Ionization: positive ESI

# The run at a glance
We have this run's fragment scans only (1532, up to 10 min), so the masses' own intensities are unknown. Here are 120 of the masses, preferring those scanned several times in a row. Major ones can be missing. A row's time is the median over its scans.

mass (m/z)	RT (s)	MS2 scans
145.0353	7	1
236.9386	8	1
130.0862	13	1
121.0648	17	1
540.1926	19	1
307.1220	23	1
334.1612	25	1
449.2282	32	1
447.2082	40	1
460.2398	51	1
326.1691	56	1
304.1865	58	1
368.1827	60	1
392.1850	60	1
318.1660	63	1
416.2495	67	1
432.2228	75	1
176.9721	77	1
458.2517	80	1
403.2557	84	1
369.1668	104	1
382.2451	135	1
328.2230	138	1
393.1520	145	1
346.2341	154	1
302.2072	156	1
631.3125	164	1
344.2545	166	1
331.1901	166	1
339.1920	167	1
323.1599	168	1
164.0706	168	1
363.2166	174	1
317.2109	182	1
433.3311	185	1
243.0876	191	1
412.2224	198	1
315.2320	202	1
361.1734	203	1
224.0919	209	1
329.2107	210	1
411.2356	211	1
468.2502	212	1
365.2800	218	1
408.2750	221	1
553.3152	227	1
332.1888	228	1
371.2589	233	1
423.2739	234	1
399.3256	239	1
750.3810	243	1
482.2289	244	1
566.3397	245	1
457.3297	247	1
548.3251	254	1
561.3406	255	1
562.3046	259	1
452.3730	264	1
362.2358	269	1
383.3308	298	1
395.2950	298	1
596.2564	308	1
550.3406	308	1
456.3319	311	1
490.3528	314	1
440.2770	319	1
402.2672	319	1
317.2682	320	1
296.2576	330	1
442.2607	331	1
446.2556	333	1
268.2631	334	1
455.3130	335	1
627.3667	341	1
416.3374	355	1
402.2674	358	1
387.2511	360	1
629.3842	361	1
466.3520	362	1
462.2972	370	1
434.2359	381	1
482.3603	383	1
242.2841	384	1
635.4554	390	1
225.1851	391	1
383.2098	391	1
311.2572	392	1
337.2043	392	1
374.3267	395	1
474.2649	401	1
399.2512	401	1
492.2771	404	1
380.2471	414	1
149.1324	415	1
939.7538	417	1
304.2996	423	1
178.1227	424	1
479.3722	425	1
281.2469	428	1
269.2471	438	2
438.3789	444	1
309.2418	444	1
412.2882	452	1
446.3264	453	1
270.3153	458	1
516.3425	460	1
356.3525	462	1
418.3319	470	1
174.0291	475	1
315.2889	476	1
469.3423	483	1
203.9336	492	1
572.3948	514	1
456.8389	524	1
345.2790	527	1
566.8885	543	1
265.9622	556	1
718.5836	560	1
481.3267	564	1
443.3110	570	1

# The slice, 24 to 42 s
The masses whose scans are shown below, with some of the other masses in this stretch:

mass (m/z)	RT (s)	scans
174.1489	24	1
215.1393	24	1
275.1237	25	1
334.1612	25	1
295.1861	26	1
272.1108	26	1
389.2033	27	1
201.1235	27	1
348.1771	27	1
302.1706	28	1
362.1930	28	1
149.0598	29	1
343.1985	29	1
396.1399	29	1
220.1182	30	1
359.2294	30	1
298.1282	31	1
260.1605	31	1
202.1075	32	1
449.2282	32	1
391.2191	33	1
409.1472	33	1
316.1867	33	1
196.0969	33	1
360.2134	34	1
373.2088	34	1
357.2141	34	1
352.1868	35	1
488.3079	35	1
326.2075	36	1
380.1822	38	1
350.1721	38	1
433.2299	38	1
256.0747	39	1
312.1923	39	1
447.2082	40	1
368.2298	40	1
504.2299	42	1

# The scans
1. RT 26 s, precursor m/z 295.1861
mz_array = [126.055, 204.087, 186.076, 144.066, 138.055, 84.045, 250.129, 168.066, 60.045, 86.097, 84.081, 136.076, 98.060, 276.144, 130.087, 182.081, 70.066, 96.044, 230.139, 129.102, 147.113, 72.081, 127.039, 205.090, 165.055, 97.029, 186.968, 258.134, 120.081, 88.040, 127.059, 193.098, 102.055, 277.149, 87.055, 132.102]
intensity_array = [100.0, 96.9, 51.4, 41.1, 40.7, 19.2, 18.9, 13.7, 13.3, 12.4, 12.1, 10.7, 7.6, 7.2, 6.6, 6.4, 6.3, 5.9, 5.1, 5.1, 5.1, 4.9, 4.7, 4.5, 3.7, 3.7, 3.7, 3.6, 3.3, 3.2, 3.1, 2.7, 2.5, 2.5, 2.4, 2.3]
Likely formula C12H23NO6 ([M+NH4]+, ion C12H27N2O6+). Class: Organooxygen compounds.
Peak assignments:
60.045 = C2H6NO+
70.066 = C4H8N+
72.081 = C4H10N+
84.045 = C4H6NO+
84.081 = C5H10N+
86.097 = C5H12N+
96.044 = C5H6NO+
98.060 = C5H8NO+
126.055 = C6H8NO2+
127.039 = C6H7O3+
129.102 = C6H13N2O+
130.087 = C6H12NO2+
136.076 = C8H10NO+
138.055 = C7H8NO2+
144.066 = C6H10NO3+
147.113 = C6H15N2O2+
182.081 = C9H12NO3+
230.139 = C11H20NO4+
250.129 = C10H20NO6+
Candidates for C12H23NO6 [M+NH4]+, with the chance of each:
CCC(C)OC1OC(CO)C(O)C(O)C1NC(C)=O, p=9%
CCCCOC1OC(CO)C(O)C(O)C1NC(C)=O, p=9%
tert-Butyl 2-acetamido-2-deoxy-b-glucopyranoside, CC(=O)NC1C(OC(C)(C)C)OC(CO)C(O)C1O, p=9%
not listed, p=73%

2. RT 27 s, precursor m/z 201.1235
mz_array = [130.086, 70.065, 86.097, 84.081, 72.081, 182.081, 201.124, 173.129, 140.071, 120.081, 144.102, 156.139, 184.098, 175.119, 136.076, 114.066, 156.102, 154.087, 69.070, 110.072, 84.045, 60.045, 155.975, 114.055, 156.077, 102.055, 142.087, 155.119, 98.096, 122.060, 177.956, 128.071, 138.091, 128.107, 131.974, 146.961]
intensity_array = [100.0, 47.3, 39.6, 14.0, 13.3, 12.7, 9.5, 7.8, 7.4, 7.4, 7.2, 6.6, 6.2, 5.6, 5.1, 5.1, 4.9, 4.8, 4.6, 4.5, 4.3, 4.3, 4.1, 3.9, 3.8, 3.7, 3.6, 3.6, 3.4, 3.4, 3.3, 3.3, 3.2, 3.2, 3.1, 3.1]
Composition C9H17N2O3+; not identified further.
Peak assignments:
60.045 = C2H6NO+
69.070 = C5H9+
70.065 = C4H8N+
72.081 = C4H10N+
84.045 = C4H6NO+
84.081 = C5H10N+
86.097 = C5H12N+
120.081 = C8H10N+
130.086 = C6H12NO2+
136.076 = C8H10NO+
140.071 = C7H10NO2+
144.102 = C7H14NO2+
154.087 = C8H12NO2+
156.102 = C8H14NO2+
173.129 = C8H17N2O2+
184.098 = C9H14NO3+
201.124 = C9H17N2O3+ (precursor)

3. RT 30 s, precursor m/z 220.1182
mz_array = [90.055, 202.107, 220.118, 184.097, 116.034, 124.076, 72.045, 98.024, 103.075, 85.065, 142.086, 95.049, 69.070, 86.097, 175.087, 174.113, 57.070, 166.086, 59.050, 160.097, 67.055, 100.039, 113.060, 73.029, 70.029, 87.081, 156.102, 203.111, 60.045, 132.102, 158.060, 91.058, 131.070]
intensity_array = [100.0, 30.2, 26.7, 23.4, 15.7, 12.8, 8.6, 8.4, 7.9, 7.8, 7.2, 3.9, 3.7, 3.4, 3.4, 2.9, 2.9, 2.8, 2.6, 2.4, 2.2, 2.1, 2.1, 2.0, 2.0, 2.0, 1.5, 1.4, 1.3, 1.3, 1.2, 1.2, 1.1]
Neutral formula C9H17NO5 ([M+H]+); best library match pantothenic acid, SMILES CC(C)(CO)C(O)C(=O)NCCC(=O)O.
Peak assignments:
57.070 = C4H9+
59.050 = C3H7O+
67.055 = C5H7+
69.070 = C5H9+
70.029 = C3H4NO+
72.045 = C3H6NO+
73.029 = C3H5O2+
85.065 = C5H9O+
86.097 = C5H12N+
87.081 = C5H11O+
90.055 = C3H8NO2+
95.049 = C6H7O+
98.024 = C4H4NO2+
100.039 = C4H6NO2+
103.075 = C5H11O2+
113.060 = C6H9O2+
116.034 = C4H6NO3+
124.076 = C7H10NO+
131.070 = C6H11O3+
142.086 = C7H12NO2+
156.102 = C8H14NO2+
160.097 = C7H14NO3+
166.086 = C9H12NO2+
174.113 = C8H16NO3+
184.097 = C9H14NO3+
202.107 = C9H16NO4+
220.118 = C9H18NO5+ (precursor)

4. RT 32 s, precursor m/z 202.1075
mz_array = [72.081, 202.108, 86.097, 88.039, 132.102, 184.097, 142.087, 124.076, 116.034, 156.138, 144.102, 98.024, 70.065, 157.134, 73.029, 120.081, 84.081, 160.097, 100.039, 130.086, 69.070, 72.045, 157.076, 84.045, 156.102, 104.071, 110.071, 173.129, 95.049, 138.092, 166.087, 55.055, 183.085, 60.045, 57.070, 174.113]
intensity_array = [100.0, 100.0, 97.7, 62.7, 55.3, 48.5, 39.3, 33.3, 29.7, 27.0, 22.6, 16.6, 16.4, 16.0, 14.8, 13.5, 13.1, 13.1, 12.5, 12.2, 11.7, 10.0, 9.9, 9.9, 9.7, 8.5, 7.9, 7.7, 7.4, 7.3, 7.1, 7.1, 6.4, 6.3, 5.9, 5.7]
Appears at about the same time as scan 3, and together they fit one molecule, C9H17NO5, as [M+H]+ there and [M+H-H2O]+ here. That would make the ion C9H16NO4+.
Peak assignments:
55.055 = C4H7+
57.070 = C4H9+
60.045 = C2H6NO+
69.070 = C5H9+
70.065 = C4H8N+
72.045 = C3H6NO+
72.081 = C4H10N+
73.029 = C3H5O2+
84.045 = C4H6NO+
84.081 = C5H10N+
86.097 = C5H12N+
88.039 = C3H6NO2+
95.049 = C6H7O+
98.024 = C4H4NO2+
100.039 = C4H6NO2+
104.071 = C4H10NO2+
116.034 = C4H6NO3+
120.081 = C8H10N+
124.076 = C7H10NO+
130.086 = C6H12NO2+
132.102 = C6H14NO2+
138.092 = C8H12NO+
142.087 = C7H12NO2+
144.102 = C7H14NO2+
156.102 = C8H14NO2+
160.097 = C7H14NO3+
166.087 = C9H12NO2+
174.113 = C8H16NO3+
184.097 = C9H14NO3+
202.108 = C9H16NO4+ (precursor)

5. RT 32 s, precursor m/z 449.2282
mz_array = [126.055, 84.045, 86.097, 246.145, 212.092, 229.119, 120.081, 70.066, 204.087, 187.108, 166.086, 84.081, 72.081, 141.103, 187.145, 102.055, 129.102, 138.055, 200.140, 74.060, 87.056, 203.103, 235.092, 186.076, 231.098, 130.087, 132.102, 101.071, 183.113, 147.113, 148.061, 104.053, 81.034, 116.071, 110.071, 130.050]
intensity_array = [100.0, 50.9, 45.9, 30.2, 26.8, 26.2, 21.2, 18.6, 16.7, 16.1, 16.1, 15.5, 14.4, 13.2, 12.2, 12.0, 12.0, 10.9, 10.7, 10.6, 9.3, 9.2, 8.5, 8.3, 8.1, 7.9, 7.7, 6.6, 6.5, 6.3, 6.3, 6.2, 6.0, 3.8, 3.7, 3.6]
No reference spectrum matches. Formula candidates: C23H33N2O7+, score 0.35. Small ions: 147.113 C6H15N2O2+, 141.103 C7H13N2O+, 138.055 C7H8NO2+, 132.102 C6H14NO2+, 130.087 C6H12NO2+, 120.081 C8H10N+, 102.055 C4H8NO2+, 101.071 C4H9N2O+, 87.056 C3H7N2O+, 86.097 C5H12N+, 84.081 C5H10N+, 84.045 C4H6NO+, 81.034 C5H5O+, 74.060 C3H8NO+, 72.081 C4H10N+, 70.066 C4H8N+. Possible markers: 120.081 (phenylalanine immonium), 86.097 (leucine or isoleucine immonium), 84.081 (lysine or pipecolate immonium).

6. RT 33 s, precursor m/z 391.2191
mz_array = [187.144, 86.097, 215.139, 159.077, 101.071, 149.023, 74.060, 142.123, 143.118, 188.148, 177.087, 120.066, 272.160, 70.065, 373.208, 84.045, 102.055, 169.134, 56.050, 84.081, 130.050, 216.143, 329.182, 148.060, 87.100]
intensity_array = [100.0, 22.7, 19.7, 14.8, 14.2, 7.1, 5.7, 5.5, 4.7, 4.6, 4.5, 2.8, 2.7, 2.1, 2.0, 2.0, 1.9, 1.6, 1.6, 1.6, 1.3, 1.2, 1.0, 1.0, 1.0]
Likely formula C16H30N4O7 ([M+H]+, ion C16H31N4O7+).
Peak assignments:
74.060 = C3H8NO+
86.097 = C5H12N+
101.071 = C4H9N2O+
142.123 = C8H16NO+
143.118 = C7H15N2O+
149.023 = C8H5O3+
159.077 = C6H11N2O3+
177.087 = C6H13N2O4+
187.144 = C9H19N2O2+
215.139 = C10H19N2O3+

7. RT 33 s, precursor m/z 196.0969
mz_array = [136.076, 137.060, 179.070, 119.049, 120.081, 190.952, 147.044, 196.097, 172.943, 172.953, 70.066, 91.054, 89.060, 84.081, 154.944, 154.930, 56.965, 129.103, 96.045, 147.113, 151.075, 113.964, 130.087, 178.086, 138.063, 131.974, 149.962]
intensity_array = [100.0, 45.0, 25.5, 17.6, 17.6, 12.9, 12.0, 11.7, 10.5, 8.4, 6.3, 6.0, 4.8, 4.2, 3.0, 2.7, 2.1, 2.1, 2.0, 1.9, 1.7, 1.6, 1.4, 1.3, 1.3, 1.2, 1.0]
[M+H]+ of C10H13NO3. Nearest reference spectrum Tyrosine methyl ester, O=C(OC)C(N)Cc1ccc(O)cc1; the fit is partial, so an isomer is as likely.
Peak assignments:
91.054 = C7H7+
119.049 = C8H7O+
136.076 = C8H10NO+
137.060 = C8H9O2+
147.044 = C9H7O2+
151.075 = C9H11O2+
179.070 = C10H11O3+
196.097 = C10H14NO3+ (precursor)

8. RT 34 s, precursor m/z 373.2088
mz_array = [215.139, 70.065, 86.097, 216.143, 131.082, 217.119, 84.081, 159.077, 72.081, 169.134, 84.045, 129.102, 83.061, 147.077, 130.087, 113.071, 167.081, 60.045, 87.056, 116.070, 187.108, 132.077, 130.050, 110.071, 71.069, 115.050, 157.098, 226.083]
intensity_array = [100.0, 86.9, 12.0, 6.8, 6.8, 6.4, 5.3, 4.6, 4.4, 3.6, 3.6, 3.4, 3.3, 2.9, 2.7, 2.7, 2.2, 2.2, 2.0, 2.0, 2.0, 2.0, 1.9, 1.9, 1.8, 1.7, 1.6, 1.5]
Comes out with scan 6, and together they fit one molecule, C16H30N4O7, as [M+H]+ there and [M+H-H2O]+ here. So this ion is probably C16H29N4O6+.
Peak assignments:
70.065 = C4H8N+
72.081 = C4H10N+
84.081 = C5H10N+
86.097 = C5H12N+
131.082 = C5H11N2O2+
159.077 = C6H11N2O3+
215.139 = C10H19N2O3+
217.119 = C9H17N2O4+
Candidates for C16H28N4O6 [M+H]+, with the chance of each:
CC(NC(=O)C(N)CO)C(=O)N1CCCC1C(=O)NC(C(=O)O)C(C)C (in silico), p=6%
CC(N)C(=O)NC(CO)C(=O)N1CCCC1C(=O)NC(C(=O)O)C(C)C (in silico), p=6%
not listed, p=88%

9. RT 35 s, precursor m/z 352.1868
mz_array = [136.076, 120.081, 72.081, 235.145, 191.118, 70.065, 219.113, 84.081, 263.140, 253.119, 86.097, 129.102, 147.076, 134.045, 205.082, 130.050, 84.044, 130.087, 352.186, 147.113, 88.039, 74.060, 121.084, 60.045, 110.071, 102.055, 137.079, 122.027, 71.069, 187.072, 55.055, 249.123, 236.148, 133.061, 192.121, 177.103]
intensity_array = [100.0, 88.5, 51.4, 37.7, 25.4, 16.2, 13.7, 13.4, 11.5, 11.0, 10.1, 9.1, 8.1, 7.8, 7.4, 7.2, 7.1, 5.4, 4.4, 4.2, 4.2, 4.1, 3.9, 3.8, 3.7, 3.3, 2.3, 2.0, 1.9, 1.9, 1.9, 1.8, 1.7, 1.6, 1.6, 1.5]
[M+H]+ of C17H25N3O5; a weak lead is Tyr-Val-Ala, CC(NC(=O)C(NC(=O)C(N)Cc1ccc(O)cc1)C(C)C)C(=O)O or something close to it.
Peak assignments:
70.065 = C4H8N+
72.081 = C4H10N+
74.060 = C3H8NO+
84.044 = C4H6NO+
84.081 = C5H10N+
86.097 = C5H12N+
88.039 = C3H6NO2+
120.081 = C8H10N+
129.102 = C6H13N2O+
130.050 = C5H8NO3+
130.087 = C6H12NO2+
134.045 = C4H8NO4+
136.076 = C8H10NO+
147.076 = C5H11N2O3+
147.113 = C6H15N2O2+
191.118 = C11H15N2O+
205.082 = C7H13N2O5+
219.113 = C12H15N2O2+
235.145 = C13H19N2O2+
253.119 = C12H17N2O4+
263.140 = C14H19N2O3+
352.186 = C17H26N3O5+ (precursor)
Candidates for C17H25N3O5 [M+H]+, with the chance of each:
Tyr-Val-Ala, CC(NC(=O)C(NC(=O)C(N)Cc1ccc(O)cc1)C(C)C)C(=O)O, p=13%
Tyr-Ala-Val, CC(NC(=O)C(N)Cc1ccc(O)cc1)C(=O)NC(C(=O)O)C(C)C, p=12%
Val-Tyr-Ala, CC(NC(=O)C(Cc1ccc(O)cc1)NC(=O)C(N)C(C)C)C(=O)O, p=3%
not listed, p=72%

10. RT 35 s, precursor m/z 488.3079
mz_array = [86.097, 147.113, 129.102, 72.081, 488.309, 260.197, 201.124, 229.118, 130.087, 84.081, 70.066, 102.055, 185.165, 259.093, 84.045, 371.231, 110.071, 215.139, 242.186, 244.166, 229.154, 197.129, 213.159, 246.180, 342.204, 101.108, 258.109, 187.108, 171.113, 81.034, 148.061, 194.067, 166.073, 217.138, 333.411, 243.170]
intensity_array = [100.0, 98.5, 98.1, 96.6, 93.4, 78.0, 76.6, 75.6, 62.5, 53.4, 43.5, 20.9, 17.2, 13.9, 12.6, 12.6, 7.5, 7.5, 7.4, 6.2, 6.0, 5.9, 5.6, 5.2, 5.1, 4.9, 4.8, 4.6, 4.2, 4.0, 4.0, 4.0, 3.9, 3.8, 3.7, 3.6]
Likely formula C22H41N5O7 ([M+H]+, ion C22H42N5O7+).
Peak assignments:
70.066 = C4H8N+
72.081 = C4H10N+
81.034 = C5H5O+
84.045 = C4H6NO+
84.081 = C5H10N+
86.097 = C5H12N+
101.108 = C5H13N2+
102.055 = C4H8NO2+
110.071 = C5H8N3+
129.102 = C6H13N2O+
130.087 = C6H12NO2+
147.113 = C6H15N2O2+
148.061 = C5H10NO4+
171.113 = C8H15N2O2+
185.165 = C10H21N2O+
187.108 = C8H15N2O3+
197.129 = C10H17N2O2+
201.124 = C9H17N2O3+
213.159 = C11H21N2O2+
215.139 = C10H19N2O3+
229.118 = C10H17N2O4+
229.154 = C11H21N2O3+
242.186 = C12H24N3O2+
244.166 = C11H22N3O3+
246.180 = C11H24N3O3+
258.109 = C10H16N3O5+
259.093 = C10H15N2O6+
260.197 = C12H26N3O3+
488.309 = C22H42N5O7+ (precursor)
Candidates for C22H41N5O7 [M+H]+, with the chance of each:
CC(C)CC(NC(=O)C(N)CCC(=O)O)C(=O)NC(C(=O)NC(CCCCN)C(=O)O)C(C)C (in silico), p=5%
CCC(C)C(NC(=O)C(N)CCC(=O)O)C(=O)NC(C(=O)NC(CCCCN)C(=O)O)C(C)C (in silico), p=3%
CC(C)CC(N)C(=O)NC(CCC(=O)O)C(=O)NC(C(=O)NC(CCCCN)C(=O)O)C(C)C (in silico), p=3%
not listed, p=89%

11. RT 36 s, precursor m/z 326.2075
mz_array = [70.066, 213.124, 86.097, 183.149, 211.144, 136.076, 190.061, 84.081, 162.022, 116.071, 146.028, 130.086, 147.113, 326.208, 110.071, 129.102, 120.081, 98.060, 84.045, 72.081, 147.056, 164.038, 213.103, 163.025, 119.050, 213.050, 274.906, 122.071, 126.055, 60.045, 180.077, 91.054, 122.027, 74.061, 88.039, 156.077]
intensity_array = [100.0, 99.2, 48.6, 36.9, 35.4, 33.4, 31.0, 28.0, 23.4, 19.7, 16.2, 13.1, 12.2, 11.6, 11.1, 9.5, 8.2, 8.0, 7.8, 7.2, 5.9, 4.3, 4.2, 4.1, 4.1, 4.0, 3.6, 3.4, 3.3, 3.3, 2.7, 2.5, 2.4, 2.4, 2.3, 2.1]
[M+H]+ of C16H27N3O4; a weak lead is Ile-Pro-Pro, CCC(C)C(N)C(=O)N1CCCC1C(=O)N1CCCC1C(=O)O or something close to it.
Peak assignments:
70.066 = C4H8N+
72.081 = C4H10N+
84.045 = C4H6NO+
84.081 = C5H10N+
86.097 = C5H12N+
98.060 = C5H8NO+
110.071 = C5H8N3+
116.071 = C5H10NO2+
119.050 = C8H7O+
120.081 = C8H10N+
129.102 = C6H13N2O+
130.086 = C6H12NO2+
136.076 = C8H10NO+
147.056 = C8H7N2O+
147.113 = C6H15N2O2+
183.149 = C10H19N2O+
211.144 = C11H19N2O2+
213.103 = C13H13N2O+
213.124 = C10H17N2O3+
326.208 = C16H28N3O4+ (precursor)

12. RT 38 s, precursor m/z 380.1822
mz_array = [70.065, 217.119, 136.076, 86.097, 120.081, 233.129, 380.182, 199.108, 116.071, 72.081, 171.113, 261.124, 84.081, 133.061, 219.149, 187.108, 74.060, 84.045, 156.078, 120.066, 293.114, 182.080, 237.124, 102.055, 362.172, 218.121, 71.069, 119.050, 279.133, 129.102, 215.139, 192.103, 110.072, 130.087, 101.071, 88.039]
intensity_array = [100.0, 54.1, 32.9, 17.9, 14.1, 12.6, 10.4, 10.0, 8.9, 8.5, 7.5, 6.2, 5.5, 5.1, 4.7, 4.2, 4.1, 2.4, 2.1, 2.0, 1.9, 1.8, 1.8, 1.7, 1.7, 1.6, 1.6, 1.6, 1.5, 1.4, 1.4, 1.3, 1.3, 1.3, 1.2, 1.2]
Likely formula C18H25N3O6 ([M+H]+, ion C18H26N3O6+).
Peak assignments:
70.065 = C4H8N+
72.081 = C4H10N+
74.060 = C3H8NO+
84.081 = C5H10N+
86.097 = C5H12N+
116.071 = C5H10NO2+
120.081 = C8H10N+
133.061 = C4H9N2O3+
136.076 = C8H10NO+
171.113 = C8H15N2O2+
187.108 = C8H15N2O3+
199.108 = C9H15N2O3+
217.119 = C9H17N2O4+
219.149 = C13H19N2O+
233.129 = C13H17N2O2+
261.124 = C14H17N2O3+
380.182 = C18H26N3O6+ (precursor)
Candidates for C18H25N3O6 [M+H]+, with the chance of each:
Tyr-Pro-Thr, CC(O)C(NC(=O)C1CCCN1C(=O)C(N)Cc1ccc(O)cc1)C(=O)O, p=49%
Thr-Pro-Tyr, CC(O)C(N)C(=O)N1CCCC1C(=O)NC(Cc1ccc(O)cc1)C(=O)O, p=4%
not listed, p=47%

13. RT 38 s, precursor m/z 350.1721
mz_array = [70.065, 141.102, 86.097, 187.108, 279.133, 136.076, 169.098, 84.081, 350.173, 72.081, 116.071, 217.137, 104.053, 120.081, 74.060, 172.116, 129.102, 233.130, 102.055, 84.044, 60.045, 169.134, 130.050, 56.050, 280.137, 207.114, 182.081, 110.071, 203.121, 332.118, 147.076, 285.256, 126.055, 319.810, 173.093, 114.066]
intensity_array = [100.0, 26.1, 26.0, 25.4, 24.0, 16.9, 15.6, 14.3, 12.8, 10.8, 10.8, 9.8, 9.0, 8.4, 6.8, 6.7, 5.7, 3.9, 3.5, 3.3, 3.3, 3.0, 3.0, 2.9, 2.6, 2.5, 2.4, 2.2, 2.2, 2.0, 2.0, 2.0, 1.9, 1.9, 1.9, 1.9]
Likely formula C17H23N3O5 ([M+H]+, ion C17H24N3O5+).
Peak assignments:
70.065 = C4H8N+
72.081 = C4H10N+
74.060 = C3H8NO+
84.081 = C5H10N+
86.097 = C5H12N+
116.071 = C5H10NO2+
120.081 = C8H10N+
129.102 = C6H13N2O+
136.076 = C8H10NO+
141.102 = C7H13N2O+
169.098 = C8H13N2O2+
187.108 = C8H15N2O3+
279.133 = C14H19N2O4+
350.173 = C17H24N3O5+ (precursor)
Candidates for C17H23N3O5 [M+H]+, with the chance of each:
Ala-Pro-Tyr, CC(N)C(=O)N1CCCC1C(=O)NC(Cc1ccc(O)cc1)C(=O)O, p=11%
not listed, p=89%

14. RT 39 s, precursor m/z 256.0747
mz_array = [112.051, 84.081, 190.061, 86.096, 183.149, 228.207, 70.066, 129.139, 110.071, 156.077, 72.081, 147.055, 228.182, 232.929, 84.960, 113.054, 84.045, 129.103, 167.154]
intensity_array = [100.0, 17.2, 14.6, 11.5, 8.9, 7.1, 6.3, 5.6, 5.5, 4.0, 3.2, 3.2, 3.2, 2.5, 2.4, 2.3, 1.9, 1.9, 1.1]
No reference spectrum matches. Formula candidates: C10H14N3O3S+, score 0.88. Top candidate: [M+H]+ of C10H13N3O3S. Assuming C10H14N3O3S+: fragment formulas: 190.061 C9H8N3O2+, 112.051 C4H6N3O+, 110.071 C5H8N3+, 84.081 C5H10N+, 70.066 C4H8N+.

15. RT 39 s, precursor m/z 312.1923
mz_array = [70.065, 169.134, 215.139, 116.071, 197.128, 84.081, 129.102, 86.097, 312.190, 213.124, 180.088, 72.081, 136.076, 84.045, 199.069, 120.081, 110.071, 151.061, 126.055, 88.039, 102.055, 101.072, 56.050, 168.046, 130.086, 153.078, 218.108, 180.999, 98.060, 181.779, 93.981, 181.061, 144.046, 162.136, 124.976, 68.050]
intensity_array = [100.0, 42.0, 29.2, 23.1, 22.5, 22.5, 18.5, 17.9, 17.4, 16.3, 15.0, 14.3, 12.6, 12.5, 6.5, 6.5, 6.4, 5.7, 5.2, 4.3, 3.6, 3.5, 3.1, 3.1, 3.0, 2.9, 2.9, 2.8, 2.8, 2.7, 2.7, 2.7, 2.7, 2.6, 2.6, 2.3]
Likely formula C15H25N3O4 ([M+H]+, ion C15H26N3O4+).
Peak assignments:
70.065 = C4H8N+
72.081 = C4H10N+
84.045 = C4H6NO+
84.081 = C5H10N+
86.097 = C5H12N+
88.039 = C3H6NO2+
110.071 = C5H8N3+
116.071 = C5H10NO2+
120.081 = C8H10N+
126.055 = C6H8NO2+
129.102 = C6H13N2O+
136.076 = C8H10NO+
169.134 = C9H17N2O+
197.128 = C10H17N2O2+
213.124 = C10H17N2O3+
215.139 = C10H19N2O3+
312.190 = C15H26N3O4+ (precursor)

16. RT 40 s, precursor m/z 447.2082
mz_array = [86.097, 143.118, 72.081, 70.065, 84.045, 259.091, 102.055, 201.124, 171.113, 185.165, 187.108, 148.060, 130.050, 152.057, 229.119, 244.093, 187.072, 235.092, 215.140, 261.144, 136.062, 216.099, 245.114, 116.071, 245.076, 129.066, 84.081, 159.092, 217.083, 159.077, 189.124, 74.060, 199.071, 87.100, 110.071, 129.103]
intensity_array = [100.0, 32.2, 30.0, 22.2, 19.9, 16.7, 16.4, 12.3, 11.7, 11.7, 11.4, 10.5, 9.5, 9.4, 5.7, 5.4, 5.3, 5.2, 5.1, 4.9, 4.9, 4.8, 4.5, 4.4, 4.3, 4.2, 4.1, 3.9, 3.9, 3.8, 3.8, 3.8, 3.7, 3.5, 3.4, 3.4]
Tentative composition C18H31N4O9+.
Peak assignments:
70.065 = C4H8N+
72.081 = C4H10N+
84.045 = C4H6NO+
84.081 = C5H10N+
86.097 = C5H12N+
102.055 = C4H8NO2+
116.071 = C5H10NO2+
129.066 = C5H9N2O2+
130.050 = C5H8NO3+
143.118 = C7H15N2O+
148.060 = C5H10NO4+
171.113 = C8H15N2O2+
185.165 = C10H21N2O+
187.072 = C7H11N2O4+
187.108 = C8H15N2O3+
201.124 = C9H17N2O3+
215.140 = C10H19N2O3+
216.099 = C8H14N3O4+
229.119 = C10H17N2O4+
235.092 = C8H15N2O6+
244.093 = C9H14N3O5+
245.076 = C9H13N2O6+
245.114 = C10H17N2O5+
259.091 = C10H15N2O6+
261.144 = C11H21N2O5+

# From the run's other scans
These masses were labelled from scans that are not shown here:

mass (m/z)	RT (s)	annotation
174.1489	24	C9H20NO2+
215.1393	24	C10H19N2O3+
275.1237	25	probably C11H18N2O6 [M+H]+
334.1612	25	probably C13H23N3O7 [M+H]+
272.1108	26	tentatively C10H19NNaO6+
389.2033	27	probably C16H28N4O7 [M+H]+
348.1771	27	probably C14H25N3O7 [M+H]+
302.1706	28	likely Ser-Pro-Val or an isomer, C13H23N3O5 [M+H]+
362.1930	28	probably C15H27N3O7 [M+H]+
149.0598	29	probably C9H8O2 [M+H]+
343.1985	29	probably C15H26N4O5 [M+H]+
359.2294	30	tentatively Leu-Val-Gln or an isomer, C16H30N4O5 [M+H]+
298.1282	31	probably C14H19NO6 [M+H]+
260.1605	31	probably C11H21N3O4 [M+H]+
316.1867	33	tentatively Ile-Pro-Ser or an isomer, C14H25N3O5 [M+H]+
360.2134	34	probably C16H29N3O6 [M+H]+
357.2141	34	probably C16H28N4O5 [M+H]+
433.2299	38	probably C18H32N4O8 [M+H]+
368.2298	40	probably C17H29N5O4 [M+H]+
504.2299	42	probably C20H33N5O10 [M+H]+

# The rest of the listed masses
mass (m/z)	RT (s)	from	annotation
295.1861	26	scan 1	probably C12H23NO6 [M+NH4]+
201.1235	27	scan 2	C9H17N2O3+
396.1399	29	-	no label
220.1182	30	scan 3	putatively pantothenic acid, C9H17NO5 [M+H]+
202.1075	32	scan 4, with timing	probably [M+H-H2O]+ of the molecule that gives 220.1182 (putatively pantothenic acid)
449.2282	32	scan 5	no label
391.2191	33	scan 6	probably C16H30N4O7 [M+H]+
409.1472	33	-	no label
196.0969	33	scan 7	tentatively Tyrosine methyl ester or an isomer, C10H13NO3 [M+H]+
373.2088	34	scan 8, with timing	probably [M+H-H2O]+ of the molecule that gives 391.2191 (C16H30N4O7)
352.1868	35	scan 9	tentatively Tyr-Val-Ala or an isomer, C17H25N3O5 [M+H]+
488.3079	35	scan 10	probably C22H41N5O7 [M+H]+
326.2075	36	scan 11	tentatively Ile-Pro-Pro or an isomer, C16H27N3O4 [M+H]+
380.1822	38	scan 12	probably C18H25N3O6 [M+H]+
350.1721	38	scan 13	probably C17H23N3O5 [M+H]+
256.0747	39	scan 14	no label
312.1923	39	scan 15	probably C15H25N3O4 [M+H]+
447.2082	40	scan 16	tentatively C18H31N4O9+

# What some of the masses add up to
- At 30 s, 2 masses probably come from one molecule, putatively pantothenic acid (C9H17NO5): 220.1182 [M+H]+ and 202.1075 [M+H-H2O]+.
- At 33 s, 2 masses probably come from one molecule, C16H30N4O7: 391.2191 [M+H]+ and 373.2088 [M+H-H2O]+.